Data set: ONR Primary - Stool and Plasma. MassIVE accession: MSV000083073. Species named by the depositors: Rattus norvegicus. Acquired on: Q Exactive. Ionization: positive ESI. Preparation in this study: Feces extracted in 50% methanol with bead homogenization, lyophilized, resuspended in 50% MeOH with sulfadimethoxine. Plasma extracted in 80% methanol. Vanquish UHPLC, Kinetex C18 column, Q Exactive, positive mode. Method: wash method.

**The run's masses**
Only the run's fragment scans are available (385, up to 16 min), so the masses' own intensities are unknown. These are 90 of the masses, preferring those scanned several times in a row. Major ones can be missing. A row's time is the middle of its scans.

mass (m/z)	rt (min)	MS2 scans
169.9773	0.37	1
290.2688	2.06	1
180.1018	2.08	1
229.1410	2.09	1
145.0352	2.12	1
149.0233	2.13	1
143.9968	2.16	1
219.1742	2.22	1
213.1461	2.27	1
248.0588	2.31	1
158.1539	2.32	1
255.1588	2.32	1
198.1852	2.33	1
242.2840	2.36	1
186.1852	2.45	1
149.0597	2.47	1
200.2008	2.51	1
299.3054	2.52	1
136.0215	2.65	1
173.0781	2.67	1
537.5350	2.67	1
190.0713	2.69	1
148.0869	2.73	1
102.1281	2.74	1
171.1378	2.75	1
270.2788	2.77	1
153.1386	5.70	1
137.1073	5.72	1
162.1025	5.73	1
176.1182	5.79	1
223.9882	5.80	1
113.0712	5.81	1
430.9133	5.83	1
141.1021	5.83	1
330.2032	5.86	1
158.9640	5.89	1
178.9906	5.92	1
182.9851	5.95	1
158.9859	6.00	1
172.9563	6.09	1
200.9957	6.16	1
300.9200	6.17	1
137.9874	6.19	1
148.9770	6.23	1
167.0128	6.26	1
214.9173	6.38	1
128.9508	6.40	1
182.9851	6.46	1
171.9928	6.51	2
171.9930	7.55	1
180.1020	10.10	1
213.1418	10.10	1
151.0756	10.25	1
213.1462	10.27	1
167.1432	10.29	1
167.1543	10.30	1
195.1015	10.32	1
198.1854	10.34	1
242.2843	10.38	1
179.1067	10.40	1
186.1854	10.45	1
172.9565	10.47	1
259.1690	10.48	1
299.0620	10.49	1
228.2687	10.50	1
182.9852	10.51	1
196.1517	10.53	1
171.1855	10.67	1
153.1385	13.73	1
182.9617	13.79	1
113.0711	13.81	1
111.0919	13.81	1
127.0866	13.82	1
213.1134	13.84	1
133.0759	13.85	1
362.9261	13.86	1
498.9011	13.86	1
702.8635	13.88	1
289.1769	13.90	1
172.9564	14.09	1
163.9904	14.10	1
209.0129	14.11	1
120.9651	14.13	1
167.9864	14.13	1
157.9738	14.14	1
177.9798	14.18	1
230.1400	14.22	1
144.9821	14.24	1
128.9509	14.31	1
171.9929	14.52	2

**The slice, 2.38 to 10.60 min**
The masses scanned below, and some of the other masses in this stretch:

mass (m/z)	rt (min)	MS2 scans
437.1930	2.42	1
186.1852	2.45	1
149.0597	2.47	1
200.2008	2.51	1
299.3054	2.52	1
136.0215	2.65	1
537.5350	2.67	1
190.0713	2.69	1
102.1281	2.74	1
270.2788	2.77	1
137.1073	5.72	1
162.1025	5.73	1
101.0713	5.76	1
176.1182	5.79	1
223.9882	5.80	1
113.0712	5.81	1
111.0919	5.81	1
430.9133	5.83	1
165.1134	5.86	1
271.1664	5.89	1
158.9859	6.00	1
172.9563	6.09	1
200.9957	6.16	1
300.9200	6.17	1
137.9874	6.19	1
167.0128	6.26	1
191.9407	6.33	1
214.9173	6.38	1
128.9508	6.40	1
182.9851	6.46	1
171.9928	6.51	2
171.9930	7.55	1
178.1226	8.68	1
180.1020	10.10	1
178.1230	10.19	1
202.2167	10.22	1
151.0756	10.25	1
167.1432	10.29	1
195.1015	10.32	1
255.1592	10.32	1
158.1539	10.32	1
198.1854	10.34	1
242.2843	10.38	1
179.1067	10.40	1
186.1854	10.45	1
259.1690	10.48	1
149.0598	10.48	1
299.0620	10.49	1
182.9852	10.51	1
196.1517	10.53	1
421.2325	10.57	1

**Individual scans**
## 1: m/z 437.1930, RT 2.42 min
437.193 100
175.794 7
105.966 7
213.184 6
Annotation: Best ion formula, uncertain: C24H30NaO6+.

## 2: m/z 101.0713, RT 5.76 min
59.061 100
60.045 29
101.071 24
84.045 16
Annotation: Ion C4H9N2O+, likely [M+H]+ of C4H8N2O; structure open. Likely class: Carboxylic acids and derivatives.
Peaks: m/z 59.061 C2H7N2+ | m/z 60.045 C2H6NO+ | m/z 84.045 C4H6NO+ | m/z 101.071 C4H9N2O+ (precursor)

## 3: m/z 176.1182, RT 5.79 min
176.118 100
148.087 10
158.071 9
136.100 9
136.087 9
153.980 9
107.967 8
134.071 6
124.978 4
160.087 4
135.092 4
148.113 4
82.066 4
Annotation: Composition C10H14N3+; not identified further.
Peaks: m/z 82.066 C5H8N+ | m/z 134.071 C7H8N3+ | m/z 135.092 C8H11N2+ | m/z 136.087 C7H10N3+ | m/z 136.100 C8H12N2+• | m/z 148.087 C8H10N3+ | m/z 160.087 C9H10N3+ | m/z 176.118 C10H14N3+ (precursor)

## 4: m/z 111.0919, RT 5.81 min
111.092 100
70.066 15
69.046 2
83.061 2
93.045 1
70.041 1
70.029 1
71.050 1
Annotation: Composition C6H11N2+; not identified further.
Peaks: m/z 69.046 C3H5N2+ | m/z 70.066 C4H8N+ | m/z 83.061 C4H7N2+ | m/z 111.092 C6H11N2+ (precursor)

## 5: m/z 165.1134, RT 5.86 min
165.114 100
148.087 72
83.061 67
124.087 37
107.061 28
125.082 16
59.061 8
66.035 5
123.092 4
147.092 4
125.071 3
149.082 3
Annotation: Composition C8H13N4+; not identified further.
Peaks: m/z 59.061 C2H7N2+ | m/z 66.035 C4H4N+ | m/z 83.061 C4H7N2+ | m/z 107.061 C6H7N2+ | m/z 123.092 C7H11N2+ | m/z 124.087 C6H10N3+ | m/z 125.082 C5H9N4+ | m/z 148.087 C8H10N3+ | m/z 149.082 C7H9N4+ | m/z 165.114 C8H13N4+ (precursor)

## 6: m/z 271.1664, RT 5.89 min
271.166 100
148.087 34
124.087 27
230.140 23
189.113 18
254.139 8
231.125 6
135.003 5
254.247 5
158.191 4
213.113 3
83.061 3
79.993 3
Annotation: Best ion formula, uncertain: C14H19N6+.
Peaks: m/z 83.061 C4H7N2+ | m/z 124.087 C6H10N3+ | m/z 148.087 C8H10N3+ | m/z 189.113 C10H13N4+ | m/z 230.140 C12H16N5+ | m/z 254.139 C14H16N5+ | m/z 271.166 C14H19N6+ (precursor)

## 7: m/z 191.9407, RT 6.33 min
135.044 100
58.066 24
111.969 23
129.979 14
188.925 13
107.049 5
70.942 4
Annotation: Likely inorganic or metal-containing ion.

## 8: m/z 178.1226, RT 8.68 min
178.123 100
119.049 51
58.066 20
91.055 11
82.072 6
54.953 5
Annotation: Composition C11H16NO+; not identified further.
Chance of each structure for C11H16NO [M]+: (3-formylphenyl)methyl-trimethylazanium, C[N+](C)(C)Cc1cccc(C=O)c1 0.19 | (2-formylphenyl)methyl-trimethylazanium, C[N+](C)(C)Cc1ccccc1C=O 0.19 | trimethyl(phenacyl)azanium, C[N+](C)(C)CC(=O)c1ccccc1 0.16 | (4-formylphenyl)methyl-trimethylazanium, C[N+](C)(C)Cc1ccc(C=O)cc1 0.04 | not listed 0.42
Peaks: m/z 58.066 C3H8N+ | m/z 91.055 C7H7+ | m/z 119.049 C8H7O+ | m/z 178.123 C11H16NO+ (precursor)

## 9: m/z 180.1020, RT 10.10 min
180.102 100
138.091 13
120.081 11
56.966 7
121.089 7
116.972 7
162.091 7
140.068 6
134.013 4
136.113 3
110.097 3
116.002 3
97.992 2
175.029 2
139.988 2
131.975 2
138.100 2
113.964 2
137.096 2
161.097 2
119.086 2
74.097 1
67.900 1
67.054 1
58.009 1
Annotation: Composition C10H14NO2+; not identified further.
Peaks: m/z 67.054 C5H7+ | m/z 110.097 C7H12N+ | m/z 119.086 C9H11+ | m/z 120.081 C8H10N+ | m/z 121.089 C8H11N+• | m/z 136.113 C9H14N+ | m/z 137.096 C9H13O+ | m/z 138.091 C8H12NO+ | m/z 162.091 C10H12NO+ | m/z 180.102 C10H14NO2+ (precursor)

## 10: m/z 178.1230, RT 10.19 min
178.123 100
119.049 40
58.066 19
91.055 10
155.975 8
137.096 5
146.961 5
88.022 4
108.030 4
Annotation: Composition C11H16NO+; not identified further.
Chance of each structure for C11H16NO [M]+: (3-formylphenyl)methyl-trimethylazanium, C[N+](C)(C)Cc1cccc(C=O)c1 0.18 | (2-formylphenyl)methyl-trimethylazanium, C[N+](C)(C)Cc1ccccc1C=O 0.18 | trimethyl(phenacyl)azanium, C[N+](C)(C)CC(=O)c1ccccc1 0.16 | (4-formylphenyl)methyl-trimethylazanium, C[N+](C)(C)Cc1ccc(C=O)cc1 0.04 | not listed 0.44
Peaks: m/z 58.066 C3H8N+ | m/z 91.055 C7H7+ | m/z 119.049 C8H7O+ | m/z 137.096 C9H13O+ | m/z 178.123 C11H16NO+ (precursor)

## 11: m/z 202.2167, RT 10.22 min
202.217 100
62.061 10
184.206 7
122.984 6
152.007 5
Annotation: Composition C12H28NO+; not identified further.
Peaks: m/z 62.061 C2H8NO+ | m/z 184.206 C12H26N+ | m/z 202.217 C12H28NO+ (precursor)

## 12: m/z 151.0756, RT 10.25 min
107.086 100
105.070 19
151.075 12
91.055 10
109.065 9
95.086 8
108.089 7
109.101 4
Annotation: Ion C9H11O2+, likely [M+H]+ of C9H10O2; structure open. Likely class: Benzene and substituted derivatives.
Chance of each structure for C9H10O2 [M+H]+: 3,4-Dimethylbenzoic acid, Cc1ccc(C(=O)O)cc1C 0.12 | Hydrocinnamic acid, O=C(O)CCc1ccccc1 0.09 | 3,5-dimethylbenzoic acid, Cc1cc(C)cc(C(=O)O)c1 0.08 | 2,3-dimethylbenzoic acid, Cc1cccc(C(=O)O)c1C 0.07 | 2,4-dimethylbenzoic acid, Cc1ccc(C(=O)O)c(C)c1 0.05 | not listed 0.59
Peaks: m/z 91.055 C7H7+ | m/z 95.086 C7H11+ | m/z 105.070 C8H9+ | m/z 107.086 C8H11+ | m/z 109.065 C7H9O+ | m/z 151.075 C9H11O2+ (precursor)

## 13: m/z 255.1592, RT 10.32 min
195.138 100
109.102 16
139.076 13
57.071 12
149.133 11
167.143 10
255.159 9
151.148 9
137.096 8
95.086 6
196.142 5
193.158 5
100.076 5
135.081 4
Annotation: Ion C14H23O4+, likely [M+H]+ of C14H22O4; structure open.
Peaks: m/z 57.071 C4H9+ | m/z 95.086 C7H11+ | m/z 109.102 C8H13+ | m/z 135.081 C9H11O+ | m/z 137.096 C9H13O+ | m/z 139.076 C8H11O2+ | m/z 149.133 C11H17+ | m/z 151.148 C11H19+ | m/z 167.143 C11H19O+ | m/z 193.158 C13H21O+ | m/z 195.138 C12H19O2+ | m/z 255.159 C14H23O4+ (precursor)

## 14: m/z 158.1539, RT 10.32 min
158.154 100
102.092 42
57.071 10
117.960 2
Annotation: Ion C9H20NO+, likely [M+H]+ of C9H19NO; structure open.
Peaks: m/z 57.071 C4H9+ | m/z 102.092 C5H12NO+ | m/z 158.154 C9H20NO+ (precursor)

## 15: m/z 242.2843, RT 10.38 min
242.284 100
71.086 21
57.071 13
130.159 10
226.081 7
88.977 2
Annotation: Composition C16H36N+; not identified further. Likely class: Organonitrogen compounds.
Peaks: m/z 57.071 C4H9+ | m/z 71.086 C5H11+ | m/z 130.159 C8H20N+ | m/z 242.284 C16H36N+ (precursor)

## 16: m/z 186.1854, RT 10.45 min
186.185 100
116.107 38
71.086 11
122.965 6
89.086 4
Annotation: Ion C11H24NO+, likely [M+H]+ of C11H23NO; structure open.
Peaks: m/z 71.086 C5H11+ | m/z 116.107 C6H14NO+ | m/z 186.185 C11H24NO+ (precursor)

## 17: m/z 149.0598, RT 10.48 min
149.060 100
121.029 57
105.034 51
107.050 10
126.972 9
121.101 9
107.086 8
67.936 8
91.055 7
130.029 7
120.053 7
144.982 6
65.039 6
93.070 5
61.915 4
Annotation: Composition C9H9O2+; not identified further.
Peaks: m/z 65.039 C5H5+ | m/z 91.055 C7H7+ | m/z 93.070 C7H9+ | m/z 105.034 C7H5O+ | m/z 107.050 C7H7O+ | m/z 121.029 C7H5O2+ | m/z 149.060 C9H9O2+ (precursor)

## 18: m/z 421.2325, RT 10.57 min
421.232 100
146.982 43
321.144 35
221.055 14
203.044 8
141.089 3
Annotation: Ion C18H39NaO7P+, likely [M+Na]+ of C18H39O7P; structure open. Likely class: Organic phosphoric acids and derivatives.
Peaks: m/z 141.089 C6H14NaO2+ | m/z 146.982 C2H5NaO4P+ | m/z 203.044 C6H13NaO4P+ | m/z 221.055 C6H15NaO5P+ | m/z 321.144 C12H27NaO6P+ | m/z 421.232 C18H39NaO7P+ (precursor)

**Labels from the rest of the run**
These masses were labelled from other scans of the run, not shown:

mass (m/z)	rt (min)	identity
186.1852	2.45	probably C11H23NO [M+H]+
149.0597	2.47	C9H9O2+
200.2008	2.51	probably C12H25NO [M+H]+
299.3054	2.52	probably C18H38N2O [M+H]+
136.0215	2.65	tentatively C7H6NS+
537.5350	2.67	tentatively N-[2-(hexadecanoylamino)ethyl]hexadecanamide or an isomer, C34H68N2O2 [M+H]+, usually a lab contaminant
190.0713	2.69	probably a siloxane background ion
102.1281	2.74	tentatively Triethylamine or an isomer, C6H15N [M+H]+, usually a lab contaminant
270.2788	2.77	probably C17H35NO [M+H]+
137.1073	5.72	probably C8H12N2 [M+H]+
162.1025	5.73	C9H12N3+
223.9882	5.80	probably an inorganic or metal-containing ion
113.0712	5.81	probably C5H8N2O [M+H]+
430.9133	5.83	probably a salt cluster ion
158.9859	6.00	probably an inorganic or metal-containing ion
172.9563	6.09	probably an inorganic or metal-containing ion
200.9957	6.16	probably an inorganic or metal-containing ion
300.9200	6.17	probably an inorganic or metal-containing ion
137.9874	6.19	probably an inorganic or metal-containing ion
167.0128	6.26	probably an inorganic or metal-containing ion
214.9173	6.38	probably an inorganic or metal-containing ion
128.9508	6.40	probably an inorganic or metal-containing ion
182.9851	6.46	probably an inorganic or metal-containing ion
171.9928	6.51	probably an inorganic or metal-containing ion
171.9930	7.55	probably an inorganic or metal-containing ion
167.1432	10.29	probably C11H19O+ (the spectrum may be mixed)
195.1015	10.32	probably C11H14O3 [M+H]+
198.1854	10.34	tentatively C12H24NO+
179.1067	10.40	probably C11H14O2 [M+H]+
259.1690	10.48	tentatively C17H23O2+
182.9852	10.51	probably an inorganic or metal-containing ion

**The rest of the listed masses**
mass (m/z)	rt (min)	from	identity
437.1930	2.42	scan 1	tentatively C24H30NaO6+
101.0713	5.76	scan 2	probably C4H8N2O [M+H]+
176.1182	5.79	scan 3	C10H14N3+
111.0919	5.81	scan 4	C6H11N2+
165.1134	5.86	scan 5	C8H13N4+
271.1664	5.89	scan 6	tentatively C14H19N6+
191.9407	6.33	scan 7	probably an inorganic or metal-containing ion
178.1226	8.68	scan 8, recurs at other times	C11H16NO+ (perhaps background, or a peak's tail)
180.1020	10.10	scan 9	C10H14NO2+
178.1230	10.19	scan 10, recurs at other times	C11H16NO+ (perhaps background, or a peak's tail)
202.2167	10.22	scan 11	C12H28NO+
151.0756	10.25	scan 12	probably C9H10O2 [M+H]+
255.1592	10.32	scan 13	probably C14H22O4 [M+H]+
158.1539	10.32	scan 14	probably C9H19NO [M+H]+
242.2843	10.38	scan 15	C16H36N+
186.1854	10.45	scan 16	probably C11H23NO [M+H]+
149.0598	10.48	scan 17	C9H9O2+
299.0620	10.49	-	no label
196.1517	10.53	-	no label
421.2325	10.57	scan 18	probably C18H39O7P [M+Na]+